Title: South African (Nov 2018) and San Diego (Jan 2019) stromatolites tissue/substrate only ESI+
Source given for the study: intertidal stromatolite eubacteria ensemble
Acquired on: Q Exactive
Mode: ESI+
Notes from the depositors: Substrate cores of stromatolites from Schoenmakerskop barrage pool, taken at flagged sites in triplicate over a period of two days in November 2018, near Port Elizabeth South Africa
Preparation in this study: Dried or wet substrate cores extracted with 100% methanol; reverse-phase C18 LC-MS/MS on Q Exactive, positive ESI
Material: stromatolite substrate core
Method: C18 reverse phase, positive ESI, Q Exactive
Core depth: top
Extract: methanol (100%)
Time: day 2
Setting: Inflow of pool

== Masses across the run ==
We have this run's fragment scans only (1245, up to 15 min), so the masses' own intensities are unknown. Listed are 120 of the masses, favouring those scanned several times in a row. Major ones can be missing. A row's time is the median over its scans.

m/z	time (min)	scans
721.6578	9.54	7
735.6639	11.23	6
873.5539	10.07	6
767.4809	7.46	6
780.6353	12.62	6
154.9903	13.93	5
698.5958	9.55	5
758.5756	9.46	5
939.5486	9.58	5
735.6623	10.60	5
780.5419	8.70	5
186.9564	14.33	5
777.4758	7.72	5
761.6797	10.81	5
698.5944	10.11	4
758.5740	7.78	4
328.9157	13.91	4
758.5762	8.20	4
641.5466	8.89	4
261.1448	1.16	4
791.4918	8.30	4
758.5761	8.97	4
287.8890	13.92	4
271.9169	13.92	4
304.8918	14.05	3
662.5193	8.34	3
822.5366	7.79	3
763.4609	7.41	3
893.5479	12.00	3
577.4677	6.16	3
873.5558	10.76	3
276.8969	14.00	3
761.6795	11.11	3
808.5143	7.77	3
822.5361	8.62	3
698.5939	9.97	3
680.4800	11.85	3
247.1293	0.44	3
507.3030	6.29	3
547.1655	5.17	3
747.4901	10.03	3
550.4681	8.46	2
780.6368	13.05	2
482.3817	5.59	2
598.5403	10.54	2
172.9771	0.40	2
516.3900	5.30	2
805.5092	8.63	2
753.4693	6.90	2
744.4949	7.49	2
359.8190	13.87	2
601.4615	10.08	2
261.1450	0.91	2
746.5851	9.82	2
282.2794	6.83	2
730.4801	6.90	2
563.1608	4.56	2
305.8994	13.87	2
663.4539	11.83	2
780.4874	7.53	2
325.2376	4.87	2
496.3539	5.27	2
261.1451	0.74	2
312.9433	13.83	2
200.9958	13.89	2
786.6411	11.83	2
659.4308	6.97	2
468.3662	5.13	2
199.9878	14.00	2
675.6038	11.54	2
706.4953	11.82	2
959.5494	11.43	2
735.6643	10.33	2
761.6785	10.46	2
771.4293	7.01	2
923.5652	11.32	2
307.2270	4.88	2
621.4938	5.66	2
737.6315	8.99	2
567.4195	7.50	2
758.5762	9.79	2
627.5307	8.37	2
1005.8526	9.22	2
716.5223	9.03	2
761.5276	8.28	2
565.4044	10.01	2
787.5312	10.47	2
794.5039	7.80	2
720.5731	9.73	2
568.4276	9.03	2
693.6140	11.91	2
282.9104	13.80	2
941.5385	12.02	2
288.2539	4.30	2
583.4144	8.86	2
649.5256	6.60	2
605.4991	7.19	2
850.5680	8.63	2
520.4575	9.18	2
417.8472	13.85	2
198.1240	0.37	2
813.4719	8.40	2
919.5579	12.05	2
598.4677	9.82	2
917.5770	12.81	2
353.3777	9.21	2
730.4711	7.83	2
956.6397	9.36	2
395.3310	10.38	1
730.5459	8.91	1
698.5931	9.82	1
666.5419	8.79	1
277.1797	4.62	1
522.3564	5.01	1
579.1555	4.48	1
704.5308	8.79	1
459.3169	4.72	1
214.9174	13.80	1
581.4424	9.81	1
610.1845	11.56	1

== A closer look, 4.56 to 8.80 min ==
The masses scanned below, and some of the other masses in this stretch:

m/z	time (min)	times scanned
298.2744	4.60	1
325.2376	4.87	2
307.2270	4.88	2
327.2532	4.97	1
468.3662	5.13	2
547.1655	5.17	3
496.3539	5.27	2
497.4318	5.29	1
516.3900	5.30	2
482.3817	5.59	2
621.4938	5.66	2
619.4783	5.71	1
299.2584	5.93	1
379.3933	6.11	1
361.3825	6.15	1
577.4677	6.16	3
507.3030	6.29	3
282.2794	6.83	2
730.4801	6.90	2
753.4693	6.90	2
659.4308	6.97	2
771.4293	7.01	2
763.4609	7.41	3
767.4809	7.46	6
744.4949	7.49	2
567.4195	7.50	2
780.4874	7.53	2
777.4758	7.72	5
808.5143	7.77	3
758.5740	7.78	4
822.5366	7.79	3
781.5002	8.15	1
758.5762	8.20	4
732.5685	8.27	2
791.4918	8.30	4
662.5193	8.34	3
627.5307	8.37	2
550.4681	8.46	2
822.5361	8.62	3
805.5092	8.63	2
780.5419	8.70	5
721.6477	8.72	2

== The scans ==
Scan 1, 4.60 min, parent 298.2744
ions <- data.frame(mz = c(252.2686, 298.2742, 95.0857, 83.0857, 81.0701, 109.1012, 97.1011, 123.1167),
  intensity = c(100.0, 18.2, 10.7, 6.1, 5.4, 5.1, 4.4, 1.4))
C18H36NO2+; most likely C18H35NO2 as [M+H]+. No structure assigned.
Structure candidates for C18H35NO2 [M+H]+, most likely first: 2-aminooctadec-9-enoic acid, CCCCCCCCC=CCCCCCCC(N)C(=O)O (0.41) | 6-dodecylpiperidine-2-carboxylic acid, CCCCCCCCCCCCC1CCCC(C(=O)O)N1 (0.06) | something else (0.53)
Peak formulas, by exact mass: 81.0701: C6H9+ | 83.0857: C6H11+ | 95.0857: C7H11+ | 97.1011: C7H13+ | 109.1012: C8H13+ | 252.2686: C17H34N+ | 298.2742: precursor

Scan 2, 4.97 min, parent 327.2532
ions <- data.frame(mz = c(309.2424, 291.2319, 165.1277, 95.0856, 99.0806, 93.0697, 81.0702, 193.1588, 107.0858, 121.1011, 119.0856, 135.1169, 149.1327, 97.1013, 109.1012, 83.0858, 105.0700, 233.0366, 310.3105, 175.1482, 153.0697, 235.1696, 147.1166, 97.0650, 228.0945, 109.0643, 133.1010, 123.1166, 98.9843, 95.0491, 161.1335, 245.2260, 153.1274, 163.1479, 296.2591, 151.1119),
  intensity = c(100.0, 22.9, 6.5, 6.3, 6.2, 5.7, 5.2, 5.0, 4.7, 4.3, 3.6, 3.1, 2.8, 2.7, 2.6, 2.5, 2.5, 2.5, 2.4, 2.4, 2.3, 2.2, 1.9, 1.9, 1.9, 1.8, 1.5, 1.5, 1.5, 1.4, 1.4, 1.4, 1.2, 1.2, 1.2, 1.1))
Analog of FA 18:2;O; mass difference +30.0106, +CH2O. 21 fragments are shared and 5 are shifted. Ion C19H35O4+, neutral C19H34O4. The scaffold is a hypothesis.
Peak formulas, by exact mass: 81.0702: C6H9+ | 83.0858: C6H11+ | 93.0697: C7H9+ | 95.0856: C7H11+ | 97.1013: C7H13+ | 99.0806: C6H11O+ | 105.0700: C8H9+ | 107.0858: C8H11+ | 109.0643: C7H9O+ | 109.1012: C8H13+ | 119.0856: C9H11+ | 121.1011: C9H13+ | 123.1166: C9H15+ | 133.1010: C10H13+ | 135.1169: C10H15+ | 147.1166: C11H15+ | 149.1327: C11H17+ | 151.1119: C10H15O+ | 153.1274: C10H17O+ | 161.1335: C12H17+ | 163.1479: C12H19+ | 165.1277: C11H17O+ | 175.1482: C13H19+ | 193.1588: C13H21O+ | 291.2319: C19H31O2+ | 309.2424: C19H33O3+

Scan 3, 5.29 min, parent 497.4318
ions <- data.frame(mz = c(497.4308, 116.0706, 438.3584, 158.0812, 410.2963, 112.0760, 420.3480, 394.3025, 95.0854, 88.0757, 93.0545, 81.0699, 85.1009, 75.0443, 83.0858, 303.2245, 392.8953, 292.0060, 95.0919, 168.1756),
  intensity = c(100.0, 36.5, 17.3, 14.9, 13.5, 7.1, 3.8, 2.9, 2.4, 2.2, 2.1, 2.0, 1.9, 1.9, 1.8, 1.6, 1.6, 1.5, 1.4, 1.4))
Ion formula probably C29H57N2O4+.
Structure candidates for C29H56N2O4 [M+H]+, most likely first: 2,5-bis(dodecanoylamino)pentanoic acid, CCCCCCCCCCCC(=O)NCCCC(NC(=O)CCCCCCCCCCC)C(=O)O (0.35) | something else (0.65)
Peak formulas, by exact mass: 75.0443: C3H7O2+ | 81.0699: C6H9+ | 83.0858: C6H11+ | 85.1009: C6H13+ | 88.0757: C4H10NO+ | 93.0545: C3H9O3+ | 95.0854: C7H11+ | 112.0760: C6H10NO+ | 116.0706: C5H10NO2+ | 158.0812: C7H12NO3+ | 420.3480: C26H46NO3+ | 438.3584: C26H48NO4+ | 497.4308: precursor

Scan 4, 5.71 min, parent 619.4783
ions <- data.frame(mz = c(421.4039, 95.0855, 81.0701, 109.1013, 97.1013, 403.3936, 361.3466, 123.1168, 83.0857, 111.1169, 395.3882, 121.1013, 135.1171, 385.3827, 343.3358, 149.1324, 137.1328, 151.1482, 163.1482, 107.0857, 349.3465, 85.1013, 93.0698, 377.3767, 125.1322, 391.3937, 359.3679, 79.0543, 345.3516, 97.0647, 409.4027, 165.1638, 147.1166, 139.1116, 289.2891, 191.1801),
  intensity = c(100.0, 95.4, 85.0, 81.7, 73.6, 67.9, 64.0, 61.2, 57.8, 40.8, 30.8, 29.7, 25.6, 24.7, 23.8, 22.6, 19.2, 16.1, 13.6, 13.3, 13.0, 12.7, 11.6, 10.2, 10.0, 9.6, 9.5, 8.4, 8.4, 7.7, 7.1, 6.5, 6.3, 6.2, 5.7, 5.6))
C34H67O9+; most likely C34H66O9 as [M+H]+. No structure assigned.
Peak formulas, by exact mass: 79.0543: C6H7+ | 81.0701: C6H9+ | 83.0857: C6H11+ | 85.1013: C6H13+ | 93.0698: C7H9+ | 95.0855: C7H11+ | 97.0647: C6H9O+ | 97.1013: C7H13+ | 107.0857: C8H11+ | 109.1013: C8H13+ | 111.1169: C8H15+ | 121.1013: C9H13+ | 123.1168: C9H15+ | 125.1322: C9H17+ | 135.1171: C10H15+ | 137.1328: C10H17+ | 139.1116: C9H15O+ | 147.1166: C11H15+ | 149.1324: C11H17+ | 151.1482: C11H19+ | 163.1482: C12H19+ | 165.1638: C12H21+ | 191.1801: C14H23+ | 289.2891: C21H37+ | 349.3465: C24H45O+ | 377.3767: C26H49O+ | 391.3937: C27H51O+ | 395.3882: C26H51O2+ | 409.4027: C27H53O2+ | 421.4039: C28H53O2+

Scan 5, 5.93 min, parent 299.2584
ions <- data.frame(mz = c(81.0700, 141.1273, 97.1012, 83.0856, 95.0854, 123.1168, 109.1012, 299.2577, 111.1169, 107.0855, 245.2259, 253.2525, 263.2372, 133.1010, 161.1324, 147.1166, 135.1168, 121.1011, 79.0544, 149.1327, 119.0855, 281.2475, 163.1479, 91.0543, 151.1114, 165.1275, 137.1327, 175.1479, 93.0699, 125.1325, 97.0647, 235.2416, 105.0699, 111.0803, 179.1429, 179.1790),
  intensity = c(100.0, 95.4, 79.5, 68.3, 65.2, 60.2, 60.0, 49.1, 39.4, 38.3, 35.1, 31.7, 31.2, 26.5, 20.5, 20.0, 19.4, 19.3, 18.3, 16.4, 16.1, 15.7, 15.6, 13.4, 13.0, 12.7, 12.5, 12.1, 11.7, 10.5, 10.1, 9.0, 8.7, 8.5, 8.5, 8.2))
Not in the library, but it fragments like FA 18:2 offset by +18.0106 = +H2O. (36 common, 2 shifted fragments) That gives C18H35O3+. Reads as water added: a hydrated form, or a less dehydrated ion of the same compound. The link is tentative.
Peak formulas, by exact mass: 81.0700: C6H9+ | 83.0856: C6H11+ | 91.0543: C7H7+ | 93.0699: C7H9+ | 95.0854: C7H11+ | 97.0647: C6H9O+ | 97.1012: C7H13+ | 105.0699: C8H9+ | 107.0855: C8H11+ | 109.1012: C8H13+ | 111.0803: C7H11O+ | 111.1169: C8H15+ | 119.0855: C9H11+ | 121.1011: C9H13+ | 123.1168: C9H15+ | 125.1325: C9H17+ | 133.1010: C10H13+ | 135.1168: C10H15+ | 137.1327: C10H17+ | 141.1273: C9H17O+ | 147.1166: C11H15+ | 149.1327: C11H17+ | 151.1114: C10H15O+ | 161.1324: C12H17+ | 163.1479: C12H19+ | 179.1790: C13H23+ | 245.2259: C18H29+ | 263.2372: C18H31O+ | 281.2475: C18H33O2+ | 299.2577: precursor

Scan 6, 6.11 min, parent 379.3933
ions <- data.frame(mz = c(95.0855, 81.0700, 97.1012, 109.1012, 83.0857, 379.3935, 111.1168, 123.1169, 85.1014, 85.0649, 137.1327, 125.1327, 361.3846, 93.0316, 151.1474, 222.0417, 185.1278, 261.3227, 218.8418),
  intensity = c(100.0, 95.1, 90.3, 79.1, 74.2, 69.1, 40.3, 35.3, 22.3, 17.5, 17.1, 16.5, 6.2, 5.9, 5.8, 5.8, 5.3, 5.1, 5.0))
Composition C26H51O+; not identified further.
Peak formulas, by exact mass: 81.0700: C6H9+ | 83.0857: C6H11+ | 85.0649: C5H9O+ | 85.1014: C6H13+ | 95.0855: C7H11+ | 97.1012: C7H13+ | 109.1012: C8H13+ | 111.1168: C8H15+ | 123.1169: C9H15+ | 125.1327: C9H17+ | 137.1327: C10H17+ | 151.1474: C11H19+ | 379.3935: precursor

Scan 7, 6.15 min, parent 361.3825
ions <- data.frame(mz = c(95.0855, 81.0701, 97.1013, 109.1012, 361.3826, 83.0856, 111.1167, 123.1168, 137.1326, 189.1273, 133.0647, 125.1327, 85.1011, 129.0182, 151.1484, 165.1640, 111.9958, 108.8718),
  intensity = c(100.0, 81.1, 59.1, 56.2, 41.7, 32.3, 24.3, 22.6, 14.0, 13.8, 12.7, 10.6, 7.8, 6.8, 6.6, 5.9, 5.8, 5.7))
Composition C26H49+; not identified further.
Peak formulas, by exact mass: 81.0701: C6H9+ | 83.0856: C6H11+ | 85.1011: C6H13+ | 95.0855: C7H11+ | 97.1013: C7H13+ | 109.1012: C8H13+ | 111.1167: C8H15+ | 123.1168: C9H15+ | 125.1327: C9H17+ | 137.1326: C10H17+ | 151.1484: C11H19+ | 165.1640: C12H21+ | 361.3826: precursor

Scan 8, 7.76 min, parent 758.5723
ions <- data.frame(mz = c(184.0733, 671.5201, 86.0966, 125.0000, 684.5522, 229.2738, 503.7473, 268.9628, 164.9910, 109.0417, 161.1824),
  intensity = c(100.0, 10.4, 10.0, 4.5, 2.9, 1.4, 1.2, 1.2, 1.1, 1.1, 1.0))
[M+H]+ of PC 34:2, C42H80NO8P (rule-based lipid annotation). Only the total of carbons and double bonds is known.
Peak formulas, by exact mass: 86.0966: C5H12N+ | 125.0000: C2H6O4P+ | 184.0733: C5H15NO4P+

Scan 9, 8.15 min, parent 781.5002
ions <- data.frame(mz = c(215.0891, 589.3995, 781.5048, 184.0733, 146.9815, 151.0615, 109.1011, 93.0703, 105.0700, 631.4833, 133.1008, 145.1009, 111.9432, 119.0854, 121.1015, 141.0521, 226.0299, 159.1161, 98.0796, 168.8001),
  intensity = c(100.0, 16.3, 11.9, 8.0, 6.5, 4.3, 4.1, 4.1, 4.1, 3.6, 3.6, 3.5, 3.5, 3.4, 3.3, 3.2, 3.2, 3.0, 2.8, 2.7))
C48H70NaO7+; most likely C48H70O7 as [M+Na]+. No structure assigned. Likely class: Prenol lipids.
Structure candidates for C48H70O7 [M+Na]+, most likely first: Myxol 2'-(2,4-di-O-methyl-fucoside), COC1C(C)OC(OC(C=CC(C)=CC=CC(C)=CC=CC(C)=CC=CC=C(C)C=CC=C(C)C=CC2=C(C)CC(O)CC2(C)C)C(C)(C)O)C(OC)C1O (0.43) | something else (0.57)
Peak formulas, by exact mass: 93.0703: C7H9+ | 105.0700: C8H9+ | 109.1011: C8H13+ | 215.0891: C8H16NaO5+ | 589.3995: C40H54NaO2+ | 781.5048: precursor

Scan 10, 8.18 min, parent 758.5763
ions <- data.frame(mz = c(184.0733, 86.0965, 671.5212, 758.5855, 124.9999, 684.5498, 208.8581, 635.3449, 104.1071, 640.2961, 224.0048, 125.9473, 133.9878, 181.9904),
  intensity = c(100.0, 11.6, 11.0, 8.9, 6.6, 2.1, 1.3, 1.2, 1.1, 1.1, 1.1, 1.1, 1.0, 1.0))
Small ions: 86.0965 C5H12N+. Formula candidates: C40H81NNaO10+ 0.54. If right, neutral C40H81NO10, [M+Na]+. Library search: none.

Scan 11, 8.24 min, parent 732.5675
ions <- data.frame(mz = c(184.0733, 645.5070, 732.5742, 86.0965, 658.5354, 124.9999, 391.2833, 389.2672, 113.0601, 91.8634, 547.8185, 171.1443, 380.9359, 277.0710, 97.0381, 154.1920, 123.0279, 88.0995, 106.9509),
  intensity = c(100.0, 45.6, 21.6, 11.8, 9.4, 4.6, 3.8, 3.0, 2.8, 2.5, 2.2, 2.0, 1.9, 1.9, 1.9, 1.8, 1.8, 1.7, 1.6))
A weak lead: SM 34:3;O3, C39H75N2O7P, [M+NH4]+. A better scan would help confirm this.
Peak formulas, by exact mass: 86.0965: C5H12N+ | 124.9999: C2H6O4P+ | 184.0733: C5H15NO4P+

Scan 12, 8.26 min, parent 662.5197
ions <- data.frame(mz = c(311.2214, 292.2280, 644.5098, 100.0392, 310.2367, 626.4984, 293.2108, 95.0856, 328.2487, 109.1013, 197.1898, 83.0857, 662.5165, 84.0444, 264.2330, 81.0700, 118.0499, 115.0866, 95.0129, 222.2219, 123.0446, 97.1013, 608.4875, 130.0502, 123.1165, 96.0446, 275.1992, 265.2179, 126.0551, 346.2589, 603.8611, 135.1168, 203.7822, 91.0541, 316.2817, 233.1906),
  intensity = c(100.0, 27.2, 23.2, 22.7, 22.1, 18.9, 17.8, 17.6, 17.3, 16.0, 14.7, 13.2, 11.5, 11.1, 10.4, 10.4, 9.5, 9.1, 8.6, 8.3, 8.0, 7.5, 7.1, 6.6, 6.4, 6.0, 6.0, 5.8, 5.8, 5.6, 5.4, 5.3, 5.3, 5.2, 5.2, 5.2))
C36H72NO9+; most likely C36H71NO9 as [M+H]+. No structure assigned.
Peak formulas, by exact mass: 81.0700: C6H9+ | 83.0857: C6H11+ | 84.0444: C4H6NO+ | 91.0541: C7H7+ | 95.0129: C5H3O2+ | 95.0856: C7H11+ | 96.0446: C5H6NO+ | 97.1013: C7H13+ | 100.0392: C4H6NO2+ | 109.1013: C8H13+ | 118.0499: C4H8NO3+ | 123.0446: C7H7O2+ | 123.1165: C9H15+ | 126.0551: C6H8NO2+ | 130.0502: C5H8NO3+ | 135.1168: C10H15+ | 197.1898: C13H25O+ | 222.2219: C15H28N+ | 233.1906: C16H25O+ | 264.2330: C17H30NO+ | 292.2280: C18H30NO2+ | 293.2108: C18H29O3+ | 310.2367: C18H32NO3+ | 311.2214: C18H31O4+ | 328.2487: C18H34NO4+ | 346.2589: C18H36NO5+ | 608.4875: C36H66NO6+ | 626.4984: C36H68NO7+ | 644.5098: C36H70NO8+ | 662.5165: precursor

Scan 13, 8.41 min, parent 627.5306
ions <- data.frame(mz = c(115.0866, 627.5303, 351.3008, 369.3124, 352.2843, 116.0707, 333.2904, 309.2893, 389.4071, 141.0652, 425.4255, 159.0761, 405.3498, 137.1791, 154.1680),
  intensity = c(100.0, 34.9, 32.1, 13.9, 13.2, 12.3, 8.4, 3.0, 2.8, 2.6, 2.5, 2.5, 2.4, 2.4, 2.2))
C36H71N2O6+; most likely C36H70N2O6 as [M+H]+. No structure assigned. Likely class: Carboxylic acids and derivatives.
Peak formulas, by exact mass: 115.0866: C5H11N2O+ | 116.0707: C5H10NO2+ | 333.2904: C21H37N2O+ | 351.3008: C21H39N2O2+ | 352.2843: C21H38NO3+ | 369.3124: C21H41N2O3+ | 627.5303: precursor

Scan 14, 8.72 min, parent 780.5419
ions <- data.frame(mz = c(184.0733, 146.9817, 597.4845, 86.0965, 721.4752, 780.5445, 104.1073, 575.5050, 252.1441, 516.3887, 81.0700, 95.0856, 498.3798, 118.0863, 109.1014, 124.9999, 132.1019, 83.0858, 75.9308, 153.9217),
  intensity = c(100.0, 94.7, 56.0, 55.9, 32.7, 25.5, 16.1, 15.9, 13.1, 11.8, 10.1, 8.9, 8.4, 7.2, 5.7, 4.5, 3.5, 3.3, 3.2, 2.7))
Small ions: 118.0863 C5H12NO2+, 109.1014 C8H13+, 104.1073 C5H14NO+, 95.0856 C7H11+, 86.0965 C5H12N+, 81.0700 C6H9+. Possible markers: 104.1073 (choline). No formula scored well. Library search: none.

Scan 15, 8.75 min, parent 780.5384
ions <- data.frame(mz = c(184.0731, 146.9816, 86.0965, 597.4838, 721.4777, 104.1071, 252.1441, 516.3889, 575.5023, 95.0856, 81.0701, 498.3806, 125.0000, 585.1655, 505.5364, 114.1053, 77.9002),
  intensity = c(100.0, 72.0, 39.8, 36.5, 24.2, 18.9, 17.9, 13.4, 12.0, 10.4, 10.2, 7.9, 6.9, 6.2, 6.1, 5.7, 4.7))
Small ions: 104.1071 C5H14NO+, 95.0856 C7H11+, 86.0965 C5H12N+, 81.0701 C6H9+. Possible markers: 104.1071 (choline). No formula scored well. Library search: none.

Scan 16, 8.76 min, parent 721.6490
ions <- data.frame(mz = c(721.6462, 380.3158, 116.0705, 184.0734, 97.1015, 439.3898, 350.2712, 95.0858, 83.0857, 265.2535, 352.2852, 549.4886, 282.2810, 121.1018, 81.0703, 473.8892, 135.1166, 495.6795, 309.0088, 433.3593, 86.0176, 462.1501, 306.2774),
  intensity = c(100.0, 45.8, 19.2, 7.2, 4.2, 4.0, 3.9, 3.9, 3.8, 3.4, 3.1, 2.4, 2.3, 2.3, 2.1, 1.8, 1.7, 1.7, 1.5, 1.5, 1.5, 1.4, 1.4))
Small ions: 121.1018 C9H13+, 116.0705 C5H10NO2+, 97.1015 C7H13+, 95.0858 C7H11+, 83.0857 C6H11+. No formula scored well. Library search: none.

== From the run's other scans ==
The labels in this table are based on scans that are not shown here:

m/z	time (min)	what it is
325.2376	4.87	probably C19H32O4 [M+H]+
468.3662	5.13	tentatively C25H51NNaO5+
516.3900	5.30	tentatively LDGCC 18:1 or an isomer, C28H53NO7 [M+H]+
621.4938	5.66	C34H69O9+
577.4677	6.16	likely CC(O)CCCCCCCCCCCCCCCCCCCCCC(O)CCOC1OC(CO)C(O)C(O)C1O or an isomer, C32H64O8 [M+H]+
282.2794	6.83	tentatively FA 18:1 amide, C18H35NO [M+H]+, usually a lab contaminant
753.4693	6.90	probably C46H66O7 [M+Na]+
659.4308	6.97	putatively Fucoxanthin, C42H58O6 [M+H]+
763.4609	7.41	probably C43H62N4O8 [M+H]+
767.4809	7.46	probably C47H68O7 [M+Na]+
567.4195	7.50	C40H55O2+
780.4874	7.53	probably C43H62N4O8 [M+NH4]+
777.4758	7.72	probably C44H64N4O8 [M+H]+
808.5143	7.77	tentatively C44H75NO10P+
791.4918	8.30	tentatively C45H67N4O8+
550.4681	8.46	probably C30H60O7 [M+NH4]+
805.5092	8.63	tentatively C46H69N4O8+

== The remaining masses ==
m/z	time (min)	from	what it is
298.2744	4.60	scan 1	probably C18H35NO2 [M+H]+
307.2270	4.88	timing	probably [M+H-H2O]+ of the molecule that gives 325.2376 (C19H32O4)
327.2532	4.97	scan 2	C19H35O4+
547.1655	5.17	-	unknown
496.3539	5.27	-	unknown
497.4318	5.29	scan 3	tentatively C29H57N2O4+
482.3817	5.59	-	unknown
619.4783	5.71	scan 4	probably C34H66O9 [M+H]+
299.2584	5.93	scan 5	C18H35O3+
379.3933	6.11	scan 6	C26H51O+
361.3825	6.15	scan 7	C26H49+
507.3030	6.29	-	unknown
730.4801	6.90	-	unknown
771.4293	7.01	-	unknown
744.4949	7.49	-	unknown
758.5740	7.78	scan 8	PC 34:2, C42H80NO8P [M+H]+
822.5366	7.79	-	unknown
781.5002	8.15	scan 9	probably C48H70O7 [M+Na]+
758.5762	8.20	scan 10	unknown
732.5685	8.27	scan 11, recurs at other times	tentatively SM 34:3;O3, C39H75N2O7P [M+NH4]+ (perhaps background, or a peak's tail)
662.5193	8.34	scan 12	probably C36H71NO9 [M+H]+
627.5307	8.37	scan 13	probably C36H70N2O6 [M+H]+
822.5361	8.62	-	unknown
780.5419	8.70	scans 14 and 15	unknown
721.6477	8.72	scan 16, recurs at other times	unknown (perhaps background, or a peak's tail)

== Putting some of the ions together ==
- At 4.87 min, 2 masses probably come from one molecule, C19H32O4: 325.2376 [M+H]+ and 307.2270 [M+H-H2O]+.